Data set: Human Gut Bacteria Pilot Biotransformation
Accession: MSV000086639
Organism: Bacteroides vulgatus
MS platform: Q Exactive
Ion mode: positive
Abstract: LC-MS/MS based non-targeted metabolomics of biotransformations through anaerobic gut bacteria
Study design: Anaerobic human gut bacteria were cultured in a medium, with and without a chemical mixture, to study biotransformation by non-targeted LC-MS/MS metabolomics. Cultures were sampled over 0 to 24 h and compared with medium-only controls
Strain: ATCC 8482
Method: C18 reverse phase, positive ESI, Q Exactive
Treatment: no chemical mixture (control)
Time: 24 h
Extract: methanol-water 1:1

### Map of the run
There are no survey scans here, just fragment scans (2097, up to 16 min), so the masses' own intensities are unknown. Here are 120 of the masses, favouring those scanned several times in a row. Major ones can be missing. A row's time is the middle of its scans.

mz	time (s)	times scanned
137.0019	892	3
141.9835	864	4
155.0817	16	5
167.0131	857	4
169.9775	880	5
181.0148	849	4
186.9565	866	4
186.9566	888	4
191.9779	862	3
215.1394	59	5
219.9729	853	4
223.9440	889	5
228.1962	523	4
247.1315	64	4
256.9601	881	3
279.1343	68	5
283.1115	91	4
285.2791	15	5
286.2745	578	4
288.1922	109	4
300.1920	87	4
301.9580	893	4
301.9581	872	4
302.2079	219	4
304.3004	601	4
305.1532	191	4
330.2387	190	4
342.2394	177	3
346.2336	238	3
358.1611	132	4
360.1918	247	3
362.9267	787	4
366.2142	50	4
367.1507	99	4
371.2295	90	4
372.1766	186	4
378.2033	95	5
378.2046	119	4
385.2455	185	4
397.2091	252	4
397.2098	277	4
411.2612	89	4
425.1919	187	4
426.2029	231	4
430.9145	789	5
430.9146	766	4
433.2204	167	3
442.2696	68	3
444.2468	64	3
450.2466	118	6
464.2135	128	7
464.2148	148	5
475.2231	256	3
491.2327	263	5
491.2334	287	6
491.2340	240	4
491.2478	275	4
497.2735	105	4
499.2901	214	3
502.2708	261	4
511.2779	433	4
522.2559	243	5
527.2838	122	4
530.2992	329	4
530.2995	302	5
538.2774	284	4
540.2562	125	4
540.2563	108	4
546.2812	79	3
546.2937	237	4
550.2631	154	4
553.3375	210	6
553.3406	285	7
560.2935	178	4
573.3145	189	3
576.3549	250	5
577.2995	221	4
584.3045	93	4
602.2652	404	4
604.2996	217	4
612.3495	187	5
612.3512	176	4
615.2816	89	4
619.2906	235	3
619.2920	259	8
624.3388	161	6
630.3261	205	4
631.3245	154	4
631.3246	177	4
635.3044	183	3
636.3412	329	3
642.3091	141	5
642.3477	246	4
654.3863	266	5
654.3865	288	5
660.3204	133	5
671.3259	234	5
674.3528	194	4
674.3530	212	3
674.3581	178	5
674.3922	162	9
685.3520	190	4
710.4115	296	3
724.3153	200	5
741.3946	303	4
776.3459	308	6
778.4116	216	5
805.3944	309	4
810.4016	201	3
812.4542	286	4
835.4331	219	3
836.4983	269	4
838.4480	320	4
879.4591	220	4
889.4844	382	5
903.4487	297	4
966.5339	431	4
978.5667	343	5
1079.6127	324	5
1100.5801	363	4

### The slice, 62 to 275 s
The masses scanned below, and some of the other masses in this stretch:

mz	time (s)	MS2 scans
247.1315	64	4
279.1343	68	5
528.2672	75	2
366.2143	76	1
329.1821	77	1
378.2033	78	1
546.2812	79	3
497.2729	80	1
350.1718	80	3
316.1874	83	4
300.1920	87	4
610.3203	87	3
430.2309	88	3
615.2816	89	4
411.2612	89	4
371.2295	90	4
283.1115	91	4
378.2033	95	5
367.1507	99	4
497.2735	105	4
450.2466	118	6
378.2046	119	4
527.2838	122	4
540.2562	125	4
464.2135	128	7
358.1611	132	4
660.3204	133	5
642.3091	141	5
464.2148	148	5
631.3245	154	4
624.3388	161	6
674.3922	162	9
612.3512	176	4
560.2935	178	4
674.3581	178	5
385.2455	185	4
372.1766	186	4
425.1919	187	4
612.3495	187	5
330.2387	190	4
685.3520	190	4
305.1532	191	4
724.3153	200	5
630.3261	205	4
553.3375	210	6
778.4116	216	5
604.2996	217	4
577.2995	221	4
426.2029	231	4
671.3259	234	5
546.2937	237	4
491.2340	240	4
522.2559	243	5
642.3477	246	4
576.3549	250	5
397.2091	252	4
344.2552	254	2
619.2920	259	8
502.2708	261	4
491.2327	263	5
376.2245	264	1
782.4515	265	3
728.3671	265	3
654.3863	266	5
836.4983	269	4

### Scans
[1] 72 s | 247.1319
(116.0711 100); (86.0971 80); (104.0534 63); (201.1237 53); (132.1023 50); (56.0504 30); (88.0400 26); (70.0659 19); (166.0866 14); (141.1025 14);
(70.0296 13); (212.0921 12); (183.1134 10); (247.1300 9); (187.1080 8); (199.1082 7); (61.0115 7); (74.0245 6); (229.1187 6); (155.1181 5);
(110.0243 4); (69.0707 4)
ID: [M+H]+ of C10H18N2O5; a weak lead is aspartylleucine, CC(C)CC(NC(=O)C(N)CC(=O)O)C(=O)O or something close to it. Confidence 0.59. Class: Carboxylic acids and derivatives.
Peaks:
- 56.0504 C3H6N+
- 69.0707 C5H9+
- 70.0296 C3H4NO+
- 70.0659 C4H8N+
- 74.0245 C2H4NO2+
- 86.0971 C5H12N+
- 88.0400 C3H6NO2+
- 110.0243 C5H4NO2+
- 116.0711 C5H10NO2+
- 132.1023 C6H14NO2+
- 141.1025 C7H13N2O+
- 155.1181 C8H15N2O+
- 166.0866 C9H12NO2+
- 183.1134 C9H15N2O2+
- 187.1080 C8H15N2O3+
- 199.1082 C9H15N2O3+
- 201.1237 C9H17N2O3+
- 212.0921 C10H14NO4+
- 229.1187 C10H17N2O4+
- 247.1300 precursor

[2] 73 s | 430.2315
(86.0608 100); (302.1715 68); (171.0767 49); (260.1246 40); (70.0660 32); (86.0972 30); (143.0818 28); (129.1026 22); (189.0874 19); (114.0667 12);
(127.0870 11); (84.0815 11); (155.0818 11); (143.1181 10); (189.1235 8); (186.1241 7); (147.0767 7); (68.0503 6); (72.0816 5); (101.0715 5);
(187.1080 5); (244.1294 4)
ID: Likely formula C18H31N5O7 ([M+H]+, ion C18H32N5O7+). Confidence 0.78.
Peaks:
- 68.0503 C4H6N+
- 70.0660 C4H8N+
- 72.0816 C4H10N+
- 84.0815 C5H10N+
- 86.0608 C4H8NO+
- 86.0972 C5H12N+
- 101.0715 C4H9N2O+
- 114.0667 C4H8N3O+
- 127.0870 C6H11N2O+
- 129.1026 C6H13N2O+
- 143.0818 C6H11N2O2+
- 143.1181 C7H15N2O+
- 147.0767 C5H11N2O3+
- 155.0818 C7H11N2O2+
- 171.0767 C7H11N2O3+
- 186.1241 C8H16N3O2+
- 187.1080 C8H15N2O3+
- 189.0874 C7H13N2O4+
- 189.1235 C8H17N2O3+
- 244.1294 C10H18N3O4+
- 260.1246 C10H18N3O5+
- 302.1715 C13H24N3O5+

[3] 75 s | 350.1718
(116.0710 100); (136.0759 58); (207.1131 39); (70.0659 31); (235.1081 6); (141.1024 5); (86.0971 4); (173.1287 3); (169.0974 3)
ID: Likely Ala-Tyr-Pro, CC(N)C(=O)NC(Cc1ccc(O)cc1)C(=O)N1CCCC1C(=O)O or a close isomer (C17H23N3O5, [M+H]+). Confidence 0.72. Class: Carboxylic acids and derivatives.
Peaks:
- 70.0659 C4H8N+
- 116.0710 C5H10NO2+
- 136.0759 C8H10NO+
- 141.1024 C7H13N2O+
- 207.1131 C11H15N2O2+
- 235.1081 C12H15N2O3+

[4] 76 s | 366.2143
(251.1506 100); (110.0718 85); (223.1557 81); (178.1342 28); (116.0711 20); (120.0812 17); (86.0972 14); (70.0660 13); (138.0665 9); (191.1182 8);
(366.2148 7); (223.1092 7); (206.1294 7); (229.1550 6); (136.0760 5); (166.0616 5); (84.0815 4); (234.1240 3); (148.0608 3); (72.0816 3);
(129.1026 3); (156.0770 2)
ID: Likely formula C17H27N5O4 ([M+H]+, ion C17H28N5O4+). Confidence 1.00. Class: Carboxylic acids and derivatives.
Peaks:
- 70.0660 C4H8N+
- 86.0972 C5H12N+
- 110.0718 C5H8N3+
- 116.0711 C5H10NO2+
- 120.0812 C8H10N+
- 136.0760 C8H10NO+
- 138.0665 C6H8N3O+
- 166.0616 C7H8N3O2+
- 178.1342 C10H16N3+
- 191.1182 C11H15N2O+
- 206.1294 C11H16N3O+
- 223.1092 C11H15N2O3+
- 223.1557 C11H19N4O+
- 229.1550 C11H21N2O3+
- 251.1506 C12H19N4O2+
- 366.2148 precursor
Chance of each structure for C17H27N5O4 [M+H]+:
- CCC(C)C(NC(=O)C(N)Cc1cnc[nH]1)C(=O)N1CCCC1C(=O)O, p=17%
- CC(C)CC(NC(=O)C(N)Cc1cnc[nH]1)C(=O)N1CCCC1C(=O)O, p=16%
- something else, p=67%

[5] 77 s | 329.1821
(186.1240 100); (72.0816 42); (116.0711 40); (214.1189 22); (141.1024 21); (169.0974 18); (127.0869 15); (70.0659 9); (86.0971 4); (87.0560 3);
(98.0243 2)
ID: [M+H]+ of C14H24N4O5; a weak lead is Asn-Val-Pro, CC(C)C(NC(=O)C(N)CC(N)=O)C(=O)N1CCCC1C(=O)O or something close to it. Confidence 0.62. Class: Carboxylic acids and derivatives.
Peaks:
- 70.0659 C4H8N+
- 72.0816 C4H10N+
- 116.0711 C5H10NO2+
- 127.0869 C6H11N2O+
- 141.1024 C7H13N2O+
- 169.0974 C8H13N2O2+
- 186.1240 C8H16N3O2+
- 214.1189 C9H16N3O3+

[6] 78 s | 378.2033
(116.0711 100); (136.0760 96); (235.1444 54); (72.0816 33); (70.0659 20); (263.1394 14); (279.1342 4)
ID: Likely formula C19H27N3O5 ([M+H]+, ion C19H28N3O5+). Confidence 1.00. Class: Carboxylic acids and derivatives.
Peaks:
- 70.0659 C4H8N+
- 72.0816 C4H10N+
- 116.0711 C5H10NO2+
- 136.0760 C8H10NO+
- 235.1444 C13H19N2O2+
- 263.1394 C14H19N2O3+
Chance of each structure for C19H27N3O5 [M+H]+:
- Val-Tyr-Pro, CC(C)C(N)C(=O)NC(Cc1ccc(O)cc1)C(=O)N1CCCC1C(=O)O, p=27%
- Tyr-Val-Pro, CC(C)C(NC(=O)C(N)Cc1ccc(O)cc1)C(=O)N1CCCC1C(=O)O, p=20%
- something else, p=53%

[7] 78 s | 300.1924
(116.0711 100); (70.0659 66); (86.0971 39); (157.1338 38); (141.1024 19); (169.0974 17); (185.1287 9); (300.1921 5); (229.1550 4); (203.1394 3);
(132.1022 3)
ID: [M+H]+ of C14H25N3O4; a weak lead is Ala-Ile-Pro, CCC(C)C(NC(=O)C(C)N)C(=O)N1CCCC1C(=O)O or something close to it. Confidence 0.50. Class: Carboxylic acids and derivatives.
Peaks:
- 70.0659 C4H8N+
- 86.0971 C5H12N+
- 116.0711 C5H10NO2+
- 141.1024 C7H13N2O+
- 157.1338 C8H17N2O+
- 169.0974 C8H13N2O2+
- 185.1287 C9H17N2O2+
- 229.1550 C11H21N2O3+
- 300.1921 precursor

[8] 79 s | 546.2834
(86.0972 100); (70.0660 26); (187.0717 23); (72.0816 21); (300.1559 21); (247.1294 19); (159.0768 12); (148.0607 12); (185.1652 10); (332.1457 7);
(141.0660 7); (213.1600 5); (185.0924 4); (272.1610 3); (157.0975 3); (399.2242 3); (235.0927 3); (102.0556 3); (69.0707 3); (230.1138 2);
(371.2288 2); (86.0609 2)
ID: Fragments with one fitting formula: 159.0768 C6H11N2O3+, 141.0660 C6H9N2O2+, 86.0972 C5H12N+, 72.0816 C4H10N+, 70.0660 C4H8N+. Often a marker: 86.0972 (leucine or isoleucine immonium), 70.0660 (proline immonium); isomers are possible.

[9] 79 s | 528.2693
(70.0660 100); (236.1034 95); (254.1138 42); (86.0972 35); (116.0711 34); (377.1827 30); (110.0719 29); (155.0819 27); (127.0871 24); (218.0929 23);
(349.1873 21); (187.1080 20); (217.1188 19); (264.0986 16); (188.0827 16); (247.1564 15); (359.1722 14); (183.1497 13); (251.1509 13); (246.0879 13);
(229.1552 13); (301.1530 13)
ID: Best ion formula, uncertain: C23H38N5O9+. A better scan would help confirm this. Confidence 0.66.
Peaks:
- 70.0660 C4H8N+
- 86.0972 C5H12N+
- 110.0719 C5H8N3+
- 116.0711 C5H10NO2+
- 127.0871 C6H11N2O+
- 155.0819 C7H11N2O2+
- 183.1497 C10H19N2O+
- 187.1080 C8H15N2O3+
- 188.0827 C10H10N3O+
- 217.1188 C9H17N2O4+
- 218.0929 C11H12N3O2+
- 229.1552 C11H21N2O3+
- 236.1034 C11H14N3O3+
- 246.0879 C12H12N3O3+
- 247.1564 C13H19N4O+
- 251.1509 C12H19N4O2+
- 254.1138 C11H16N3O4+
- 264.0986 C12H14N3O4+
- 359.1722 C17H27O8+
Chance of each structure for C23H37N5O9 [M+H]+:
- CC(C)CC(NC(=O)C(Cc1cnc[nH]1)NCC(=O)C(O)C(O)C(O)CO)C(=O)N1CCCC1C(=O)O (in silico), p=9%
- CCC(C)C(NC(=O)C(Cc1cnc[nH]1)NCC(=O)C(O)C(O)C(O)CO)C(=O)N1CCCC1C(=O)O (in silico), p=3%
- something else, p=88%

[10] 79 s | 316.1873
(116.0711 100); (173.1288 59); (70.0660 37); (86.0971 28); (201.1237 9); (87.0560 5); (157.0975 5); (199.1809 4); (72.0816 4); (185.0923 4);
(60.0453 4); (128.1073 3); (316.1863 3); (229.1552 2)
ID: Likely formula C14H25N3O5 ([M+H]+, ion C14H26N3O5+). Confidence 0.98. Class: Carboxylic acids and derivatives.
Peaks:
- 70.0660 C4H8N+
- 72.0816 C4H10N+
- 86.0971 C5H12N+
- 87.0560 C3H7N2O+
- 116.0711 C5H10NO2+
- 157.0975 C7H13N2O2+
- 173.1288 C8H17N2O2+
- 199.1809 C11H23N2O+
- 201.1237 C9H17N2O3+
- 316.1863 precursor
Chance of each structure for C14H25N3O5 [M+H]+:
- Ser-Ile-Pro, CCC(C)C(NC(=O)C(N)CO)C(=O)N1CCCC1C(=O)O, p=17%
- Ser-Leu-Pro, CC(C)CC(NC(=O)C(N)CO)C(=O)N1CCCC1C(=O)O, p=5%
- Ile-Ser-Pro, CCC(C)C(N)C(=O)NC(CO)C(=O)N1CCCC1C(=O)O, p=5%
- something else, p=73%

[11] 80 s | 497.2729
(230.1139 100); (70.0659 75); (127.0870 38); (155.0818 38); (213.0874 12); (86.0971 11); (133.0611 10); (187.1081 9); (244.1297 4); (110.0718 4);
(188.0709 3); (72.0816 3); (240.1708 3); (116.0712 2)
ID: [M+H]+ of C22H36N6O7; a weak lead is CCC(C)C(NC(=O)C1CCCN1C(=O)CN)C(=O)N1CCCC1C(=O)NC(CC(N)=O)C(=O)O or something close to it. Confidence 0.52. Class: Polypeptides.
Peaks:
- 70.0659 C4H8N+
- 86.0971 C5H12N+
- 127.0870 C6H11N2O+
- 133.0611 C4H9N2O3+
- 155.0818 C7H11N2O2+
- 187.1081 C8H15N2O3+
- 213.0874 C9H13N2O4+
- 230.1139 C9H16N3O4+
- 244.1297 C10H18N3O4+
Chance of each structure for C22H36N6O7 [M+H]+:
- CCC(C)C(NC(=O)C1CCCN1C(=O)CN)C(=O)N1CCCC1C(=O)NC(CC(N)=O)C(=O)O, p=20%
- CC(C)CC(NC(=O)C1CCCN1C(=O)CN)C(=O)N1CCCC1C(=O)NC(CC(N)=O)C(=O)O (in silico), p=6%
- something else, p=74%

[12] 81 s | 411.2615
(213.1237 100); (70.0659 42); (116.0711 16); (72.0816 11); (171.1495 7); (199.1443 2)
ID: Likely CC(C)C(N)C(=O)NC(C(=O)N1CCCC1C(=O)N1CCCC1C(=O)O)C(C)C or a close isomer (C20H34N4O5, [M+H]+). Confidence 0.76. Class: Polypeptides.
Peaks:
- 70.0659 C4H8N+
- 72.0816 C4H10N+
- 116.0711 C5H10NO2+
- 171.1495 C9H19N2O+
- 213.1237 C10H17N2O3+

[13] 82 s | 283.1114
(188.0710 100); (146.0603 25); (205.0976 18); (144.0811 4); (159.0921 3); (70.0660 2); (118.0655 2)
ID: Candidate ion formulas, none certain: C13H19N2O3S+ 0.85. The first would be C13H18N2O3S as [M+H]+. Assuming C13H19N2O3S+: assigned product ions: 205.0976 C11H13N2O2+, 188.0710 C11H10NO2+, 146.0603 C9H8NO+.

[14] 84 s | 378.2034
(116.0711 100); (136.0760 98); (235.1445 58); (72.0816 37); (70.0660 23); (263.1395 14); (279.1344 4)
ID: Likely formula C19H27N3O5 ([M+H]+, ion C19H28N3O5+). Confidence 1.00. Class: Carboxylic acids and derivatives.
Peaks:
- 70.0660 C4H8N+
- 72.0816 C4H10N+
- 116.0711 C5H10NO2+
- 136.0760 C8H10NO+
- 235.1445 C13H19N2O2+
- 263.1395 C14H19N2O3+
Chance of each structure for C19H27N3O5 [M+H]+:
- Val-Tyr-Pro, CC(C)C(N)C(=O)NC(Cc1ccc(O)cc1)C(=O)N1CCCC1C(=O)O, p=27%
- Tyr-Val-Pro, CC(C)C(NC(=O)C(N)Cc1ccc(O)cc1)C(=O)N1CCCC1C(=O)O, p=20%
- something else, p=53%

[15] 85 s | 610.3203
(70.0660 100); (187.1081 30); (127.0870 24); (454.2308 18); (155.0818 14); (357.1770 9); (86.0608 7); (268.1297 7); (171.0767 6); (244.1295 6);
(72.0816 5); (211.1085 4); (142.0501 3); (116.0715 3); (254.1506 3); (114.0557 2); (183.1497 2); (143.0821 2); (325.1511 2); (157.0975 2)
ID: Best ion formula, uncertain: C27H44N7O9+. Confidence 0.72. Class: Polypeptides.
Peaks:
- 70.0660 C4H8N+
- 72.0816 C4H10N+
- 86.0608 C4H8NO+
- 127.0870 C6H11N2O+
- 155.0818 C7H11N2O2+
- 171.0767 C7H11N2O3+
- 187.1081 C8H15N2O3+
- 211.1085 C10H15N2O3+
- 244.1295 C10H18N3O4+
- 268.1297 C12H18N3O4+
- 357.1770 C15H25N4O6+
- 454.2308 C20H32N5O7+

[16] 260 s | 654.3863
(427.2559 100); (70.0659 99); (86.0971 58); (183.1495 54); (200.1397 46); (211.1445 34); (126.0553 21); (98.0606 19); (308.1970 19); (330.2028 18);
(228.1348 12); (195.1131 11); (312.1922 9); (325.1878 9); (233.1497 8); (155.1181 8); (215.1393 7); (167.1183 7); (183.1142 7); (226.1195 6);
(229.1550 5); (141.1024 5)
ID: [M+H]+ of C30H51N7O9; a weak lead is CCC(C)C(NC(=O)C(N)CC(N)=O)C(=O)N1CCCC1C(=O)N1CCCC1C(=O)NC(CC(C)C)C(=O)NC(C(=O)O)C(C)O or something close to it. Confidence 0.52. Class: Polypeptides.
Peaks:
- 70.0659 C4H8N+
- 86.0971 C5H12N+
- 98.0606 C5H8NO+
- 126.0553 C6H8NO2+
- 141.1024 C7H13N2O+
- 155.1181 C8H15N2O+
- 167.1183 C9H15N2O+
- 183.1142 C9H15N2O2+
- 183.1495 C10H19N2O+
- 195.1131 C10H15N2O2+
- 200.1397 C9H18N3O2+
- 211.1445 C11H19N2O2+
- 215.1393 C10H19N2O3+
- 226.1195 C10H16N3O3+
- 228.1348 C10H18N3O3+
- 229.1550 C11H21N2O3+
- 233.1497 C10H21N2O4+
- 308.1970 C16H26N3O3+
- 312.1922 C15H26N3O4+
- 330.2028 C15H28N3O5+
- 427.2559 C20H35N4O6+

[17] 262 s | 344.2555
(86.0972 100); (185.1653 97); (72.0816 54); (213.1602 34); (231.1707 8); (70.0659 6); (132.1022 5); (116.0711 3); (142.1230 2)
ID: Likely formula C17H33N3O4 ([M+H]+, ion C17H34N3O4+). Confidence 0.99. Class: Polypeptides.
Peaks:
- 70.0659 C4H8N+
- 72.0816 C4H10N+
- 86.0972 C5H12N+
- 132.1022 C6H14NO2+
- 185.1653 C10H21N2O+
- 213.1602 C11H21N2O2+
- 231.1707 C11H23N2O3+
Chance of each structure for C17H33N3O4 [M+H]+:
- Val-Ile-Ile, CCC(C)C(NC(=O)C(NC(=O)C(N)C(C)C)C(C)CC)C(=O)O, p=6%
- Val-Ile-Leu, CCC(C)C(NC(=O)C(N)C(C)C)C(=O)NC(CC(C)C)C(=O)O, p=4%
- Val-Leu-Ile, CCC(C)C(NC(=O)C(CC(C)C)NC(=O)C(N)C(C)C)C(=O)O, p=3%
- something else, p=87%

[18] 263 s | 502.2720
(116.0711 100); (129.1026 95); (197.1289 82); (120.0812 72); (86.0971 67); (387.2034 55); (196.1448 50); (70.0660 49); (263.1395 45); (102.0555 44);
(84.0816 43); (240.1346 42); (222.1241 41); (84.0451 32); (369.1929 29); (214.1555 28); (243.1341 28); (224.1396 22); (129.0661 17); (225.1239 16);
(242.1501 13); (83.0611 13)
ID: Fragments with one fitting formula: 129.1026 C6H13N2O+, 129.0661 C5H9N2O2+, 120.0812 C8H10N+, 116.0711 C5H10NO2+, 102.0555 C4H8NO2+, 86.0971 C5H12N+, 84.0816 C5H10N+, 84.0451 C4H6NO+, 83.0611 C4H7N2+, 70.0660 C4H8N+. Often a marker: 120.0812 (phenylalanine immonium), 86.0971 (leucine or isoleucine immonium), 84.0816 (lysine or pipecolate immonium); isomers are possible.

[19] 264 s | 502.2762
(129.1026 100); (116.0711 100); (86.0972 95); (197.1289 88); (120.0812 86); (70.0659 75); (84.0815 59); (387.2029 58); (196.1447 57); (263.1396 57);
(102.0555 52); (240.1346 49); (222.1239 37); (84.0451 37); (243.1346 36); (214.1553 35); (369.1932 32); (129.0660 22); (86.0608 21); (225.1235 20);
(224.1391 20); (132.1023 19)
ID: Fragments with one fitting formula: 132.1023 C6H14NO2+, 129.1026 C6H13N2O+, 129.0660 C5H9N2O2+, 120.0812 C8H10N+, 116.0711 C5H10NO2+, 102.0555 C4H8NO2+, 86.0972 C5H12N+, 86.0608 C4H8NO+, 84.0815 C5H10N+, 84.0451 C4H6NO+, 70.0659 C4H8N+. Often a marker: 120.0812 (phenylalanine immonium), 86.0972 (leucine or isoleucine immonium), 84.0815 (lysine or pipecolate immonium); isomers are possible. Candidate ion formulas, none certain: C23H40N3O9+ 0.33.

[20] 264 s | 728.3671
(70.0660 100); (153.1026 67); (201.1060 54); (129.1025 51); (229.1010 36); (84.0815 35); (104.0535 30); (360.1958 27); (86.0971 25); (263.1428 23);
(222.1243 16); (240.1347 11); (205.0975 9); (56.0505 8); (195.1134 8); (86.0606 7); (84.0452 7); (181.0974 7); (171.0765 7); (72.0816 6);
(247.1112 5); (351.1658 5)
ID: Best ion formula, uncertain: C32H54N7O10S+. Confidence 0.66.
Peaks:
- 56.0505 C3H6N+
- 70.0660 C4H8N+
- 72.0816 C4H10N+
- 84.0452 C4H6NO+
- 84.0815 C5H10N+
- 86.0606 C4H8NO+
- 86.0971 C5H12N+
- 104.0535 C4H10NS+
- 129.1025 C6H13N2O+
- 153.1026 C8H13N2O+
- 171.0765 C7H11N2O3+
- 181.0974 C9H13N2O2+
- 195.1134 C10H15N2O2+
- 201.1060 C9H17N2OS+
- 205.0975 C11H13N2O2+
- 222.1243 C11H16N3O2+
- 240.1347 C11H18N3O3+
- 247.1112 C10H19N2O3S+

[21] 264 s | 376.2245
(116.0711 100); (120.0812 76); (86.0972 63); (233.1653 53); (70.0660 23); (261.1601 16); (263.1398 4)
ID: [M+H]+ of C20H29N3O4; a weak lead is Leu-Phe-Pro, CC(C)CC(N)C(=O)NC(Cc1ccccc1)C(=O)N1CCCC1C(=O)O or something close to it. Confidence 0.52. Class: Carboxylic acids and derivatives.
Peaks:
- 70.0660 C4H8N+
- 86.0972 C5H12N+
- 116.0711 C5H10NO2+
- 120.0812 C8H10N+
- 233.1653 C14H21N2O+
- 261.1601 C15H21N2O2+
- 263.1398 C14H19N2O3+
Chance of each structure for C20H29N3O4 [M+H]+:
- Leu-Phe-Pro, CC(C)CC(N)C(=O)NC(Cc1ccccc1)C(=O)N1CCCC1C(=O)O, p=25%
- Ile-Phe-Pro, CCC(C)C(N)C(=O)NC(Cc1ccccc1)C(=O)N1CCCC1C(=O)O, p=9%
- Phe-Leu-Pro, CC(C)CC(NC(=O)C(N)Cc1ccccc1)C(=O)N1CCCC1C(=O)O, p=4%
- Phe-Ile-Pro, CCC(C)C(NC(=O)C(N)Cc1ccccc1)C(=O)N1CCCC1C(=O)O, p=4%
- something else, p=58%

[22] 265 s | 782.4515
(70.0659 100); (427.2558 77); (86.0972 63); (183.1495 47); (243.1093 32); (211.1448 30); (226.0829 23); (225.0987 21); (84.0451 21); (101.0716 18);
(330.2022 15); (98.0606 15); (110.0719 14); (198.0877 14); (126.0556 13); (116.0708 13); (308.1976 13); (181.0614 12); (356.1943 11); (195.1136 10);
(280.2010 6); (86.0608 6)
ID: Fragments with one fitting formula: 126.0556 C6H8NO2+, 116.0708 C5H10NO2+, 110.0719 C5H8N3+, 101.0716 C4H9N2O+, 98.0606 C5H8NO+, 86.0972 C5H12N+, 86.0608 C4H8NO+, 84.0451 C4H6NO+, 70.0659 C4H8N+. Often a marker: 86.0972 (leucine or isoleucine immonium), 84.0451 (glutamate or glutamine fragment), 70.0659 (proline immonium); isomers are possible.

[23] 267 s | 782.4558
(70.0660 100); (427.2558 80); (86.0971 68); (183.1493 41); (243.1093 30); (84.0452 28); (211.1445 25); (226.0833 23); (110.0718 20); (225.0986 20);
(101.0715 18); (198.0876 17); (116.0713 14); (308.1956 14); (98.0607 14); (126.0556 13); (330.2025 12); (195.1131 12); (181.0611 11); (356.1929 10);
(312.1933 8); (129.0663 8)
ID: Fragments with one fitting formula: 129.0663 C5H9N2O2+, 126.0556 C6H8NO2+, 116.0713 C5H10NO2+, 110.0718 C5H8N3+, 101.0715 C4H9N2O+, 98.0607 C5H8NO+, 86.0971 C5H12N+, 84.0452 C4H6NO+, 70.0660 C4H8N+. Often a marker: 110.0718 (histidine immonium), 86.0971 (leucine or isoleucine immonium), 84.0452 (glutamate or glutamine fragment); isomers are possible.

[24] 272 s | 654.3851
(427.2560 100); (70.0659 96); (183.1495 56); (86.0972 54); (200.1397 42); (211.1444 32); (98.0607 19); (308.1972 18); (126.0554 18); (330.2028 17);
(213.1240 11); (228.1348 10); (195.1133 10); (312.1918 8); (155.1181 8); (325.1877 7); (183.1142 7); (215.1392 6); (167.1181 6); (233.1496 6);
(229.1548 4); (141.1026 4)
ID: [M+H]+ of C30H51N7O9; a weak lead is CCC(C)C(NC(=O)C(N)CC(N)=O)C(=O)N1CCCC1C(=O)N1CCCC1C(=O)NC(CC(C)C)C(=O)NC(C(=O)O)C(C)O or something close to it. Confidence 0.52. Class: Polypeptides.
Peaks:
- 70.0659 C4H8N+
- 86.0972 C5H12N+
- 98.0607 C5H8NO+
- 126.0554 C6H8NO2+
- 141.1026 C7H13N2O+
- 155.1181 C8H15N2O+
- 167.1181 C9H15N2O+
- 183.1142 C9H15N2O2+
- 183.1495 C10H19N2O+
- 195.1133 C10H15N2O2+
- 200.1397 C9H18N3O2+
- 211.1444 C11H19N2O2+
- 213.1240 C10H17N2O3+
- 215.1392 C10H19N2O3+
- 228.1348 C10H18N3O3+
- 229.1548 C11H21N2O3+
- 233.1496 C10H21N2O4+
- 308.1972 C16H26N3O3+
- 312.1918 C15H26N3O4+
- 330.2028 C15H28N3O5+
- 427.2560 C20H35N4O6+

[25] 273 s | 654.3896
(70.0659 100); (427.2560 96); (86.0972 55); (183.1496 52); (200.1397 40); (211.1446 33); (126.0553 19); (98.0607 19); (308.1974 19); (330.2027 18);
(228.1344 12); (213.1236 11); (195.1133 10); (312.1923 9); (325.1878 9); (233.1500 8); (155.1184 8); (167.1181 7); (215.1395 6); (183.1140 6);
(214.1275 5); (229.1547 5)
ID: Fragments with one fitting formula: 155.1184 C8H15N2O+, 126.0553 C6H8NO2+, 98.0607 C5H8NO+, 86.0972 C5H12N+, 70.0659 C4H8N+. Often a marker: 86.0972 (leucine or isoleucine immonium), 70.0659 (proline immonium); isomers are possible.

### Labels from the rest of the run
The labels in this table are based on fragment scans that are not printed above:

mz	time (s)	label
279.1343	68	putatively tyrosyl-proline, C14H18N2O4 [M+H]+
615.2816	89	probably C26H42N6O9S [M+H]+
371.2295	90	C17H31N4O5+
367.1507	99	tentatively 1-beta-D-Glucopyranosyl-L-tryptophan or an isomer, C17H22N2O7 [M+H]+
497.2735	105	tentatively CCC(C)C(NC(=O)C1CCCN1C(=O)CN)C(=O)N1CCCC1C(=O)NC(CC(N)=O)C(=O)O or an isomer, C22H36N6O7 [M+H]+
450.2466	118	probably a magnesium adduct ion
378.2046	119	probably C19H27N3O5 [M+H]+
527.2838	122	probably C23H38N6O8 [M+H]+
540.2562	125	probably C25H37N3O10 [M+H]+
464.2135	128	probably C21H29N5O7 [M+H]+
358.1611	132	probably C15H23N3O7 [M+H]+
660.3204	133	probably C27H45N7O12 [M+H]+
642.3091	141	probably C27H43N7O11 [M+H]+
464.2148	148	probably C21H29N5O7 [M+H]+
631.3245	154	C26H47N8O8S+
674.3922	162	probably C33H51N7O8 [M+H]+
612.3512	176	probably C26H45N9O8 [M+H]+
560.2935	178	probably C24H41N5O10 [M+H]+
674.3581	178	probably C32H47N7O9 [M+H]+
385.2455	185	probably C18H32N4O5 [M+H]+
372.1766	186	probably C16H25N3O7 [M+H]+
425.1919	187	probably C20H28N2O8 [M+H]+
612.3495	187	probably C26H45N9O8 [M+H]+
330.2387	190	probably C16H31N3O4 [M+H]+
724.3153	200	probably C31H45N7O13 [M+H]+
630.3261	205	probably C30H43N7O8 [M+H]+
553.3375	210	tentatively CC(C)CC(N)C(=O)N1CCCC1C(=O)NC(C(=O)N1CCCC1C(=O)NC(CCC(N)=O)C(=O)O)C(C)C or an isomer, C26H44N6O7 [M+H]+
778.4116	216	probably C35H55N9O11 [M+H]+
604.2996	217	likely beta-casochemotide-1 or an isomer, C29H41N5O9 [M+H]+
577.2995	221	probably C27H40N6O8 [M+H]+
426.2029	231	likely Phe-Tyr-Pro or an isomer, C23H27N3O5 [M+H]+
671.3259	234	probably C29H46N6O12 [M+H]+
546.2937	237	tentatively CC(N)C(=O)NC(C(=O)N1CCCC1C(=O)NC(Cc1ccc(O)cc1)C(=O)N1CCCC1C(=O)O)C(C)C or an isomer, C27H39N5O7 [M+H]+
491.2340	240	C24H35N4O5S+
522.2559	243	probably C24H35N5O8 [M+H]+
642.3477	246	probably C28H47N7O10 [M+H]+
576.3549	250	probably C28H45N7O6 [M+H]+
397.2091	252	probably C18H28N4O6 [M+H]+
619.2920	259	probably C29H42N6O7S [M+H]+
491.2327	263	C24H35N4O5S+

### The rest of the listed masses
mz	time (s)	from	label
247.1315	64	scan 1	tentatively aspartylleucine or an isomer, C10H18N2O5 [M+H]+
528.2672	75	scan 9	tentatively C23H38N5O9+
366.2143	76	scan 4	probably C17H27N5O4 [M+H]+
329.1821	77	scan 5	tentatively Asn-Val-Pro or an isomer, C14H24N4O5 [M+H]+
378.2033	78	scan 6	probably C19H27N3O5 [M+H]+
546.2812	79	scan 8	not assigned
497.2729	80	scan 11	tentatively CCC(C)C(NC(=O)C1CCCN1C(=O)CN)C(=O)N1CCCC1C(=O)NC(CC(N)=O)C(=O)O or an isomer, C22H36N6O7 [M+H]+
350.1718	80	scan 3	likely Ala-Tyr-Pro or an isomer, C17H23N3O5 [M+H]+
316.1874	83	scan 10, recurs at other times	probably C14H25N3O5 [M+H]+ (perhaps background, or a peak's tail)
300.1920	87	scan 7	tentatively Ala-Ile-Pro or an isomer, C14H25N3O4 [M+H]+
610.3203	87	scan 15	tentatively C27H44N7O9+
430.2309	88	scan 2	probably C18H31N5O7 [M+H]+
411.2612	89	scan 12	likely CC(C)C(N)C(=O)NC(C(=O)N1CCCC1C(=O)N1CCCC1C(=O)O)C(C)C or an isomer, C20H34N4O5 [M+H]+
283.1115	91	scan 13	not assigned
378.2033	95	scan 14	probably C19H27N3O5 [M+H]+
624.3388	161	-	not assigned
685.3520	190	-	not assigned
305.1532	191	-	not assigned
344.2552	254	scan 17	probably C17H33N3O4 [M+H]+
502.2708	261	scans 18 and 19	not assigned
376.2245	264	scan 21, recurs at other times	tentatively Leu-Phe-Pro or an isomer, C20H29N3O4 [M+H]+ (perhaps background, or a peak's tail)
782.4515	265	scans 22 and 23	not assigned
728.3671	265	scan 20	tentatively C32H54N7O10S+
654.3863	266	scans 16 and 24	tentatively CCC(C)C(NC(=O)C(N)CC(N)=O)C(=O)N1CCCC1C(=O)N1CCCC1C(=O)NC(CC(C)C)C(=O)NC(C(=O)O)C(C)O or an isomer, C30H51N7O9 [M+H]+
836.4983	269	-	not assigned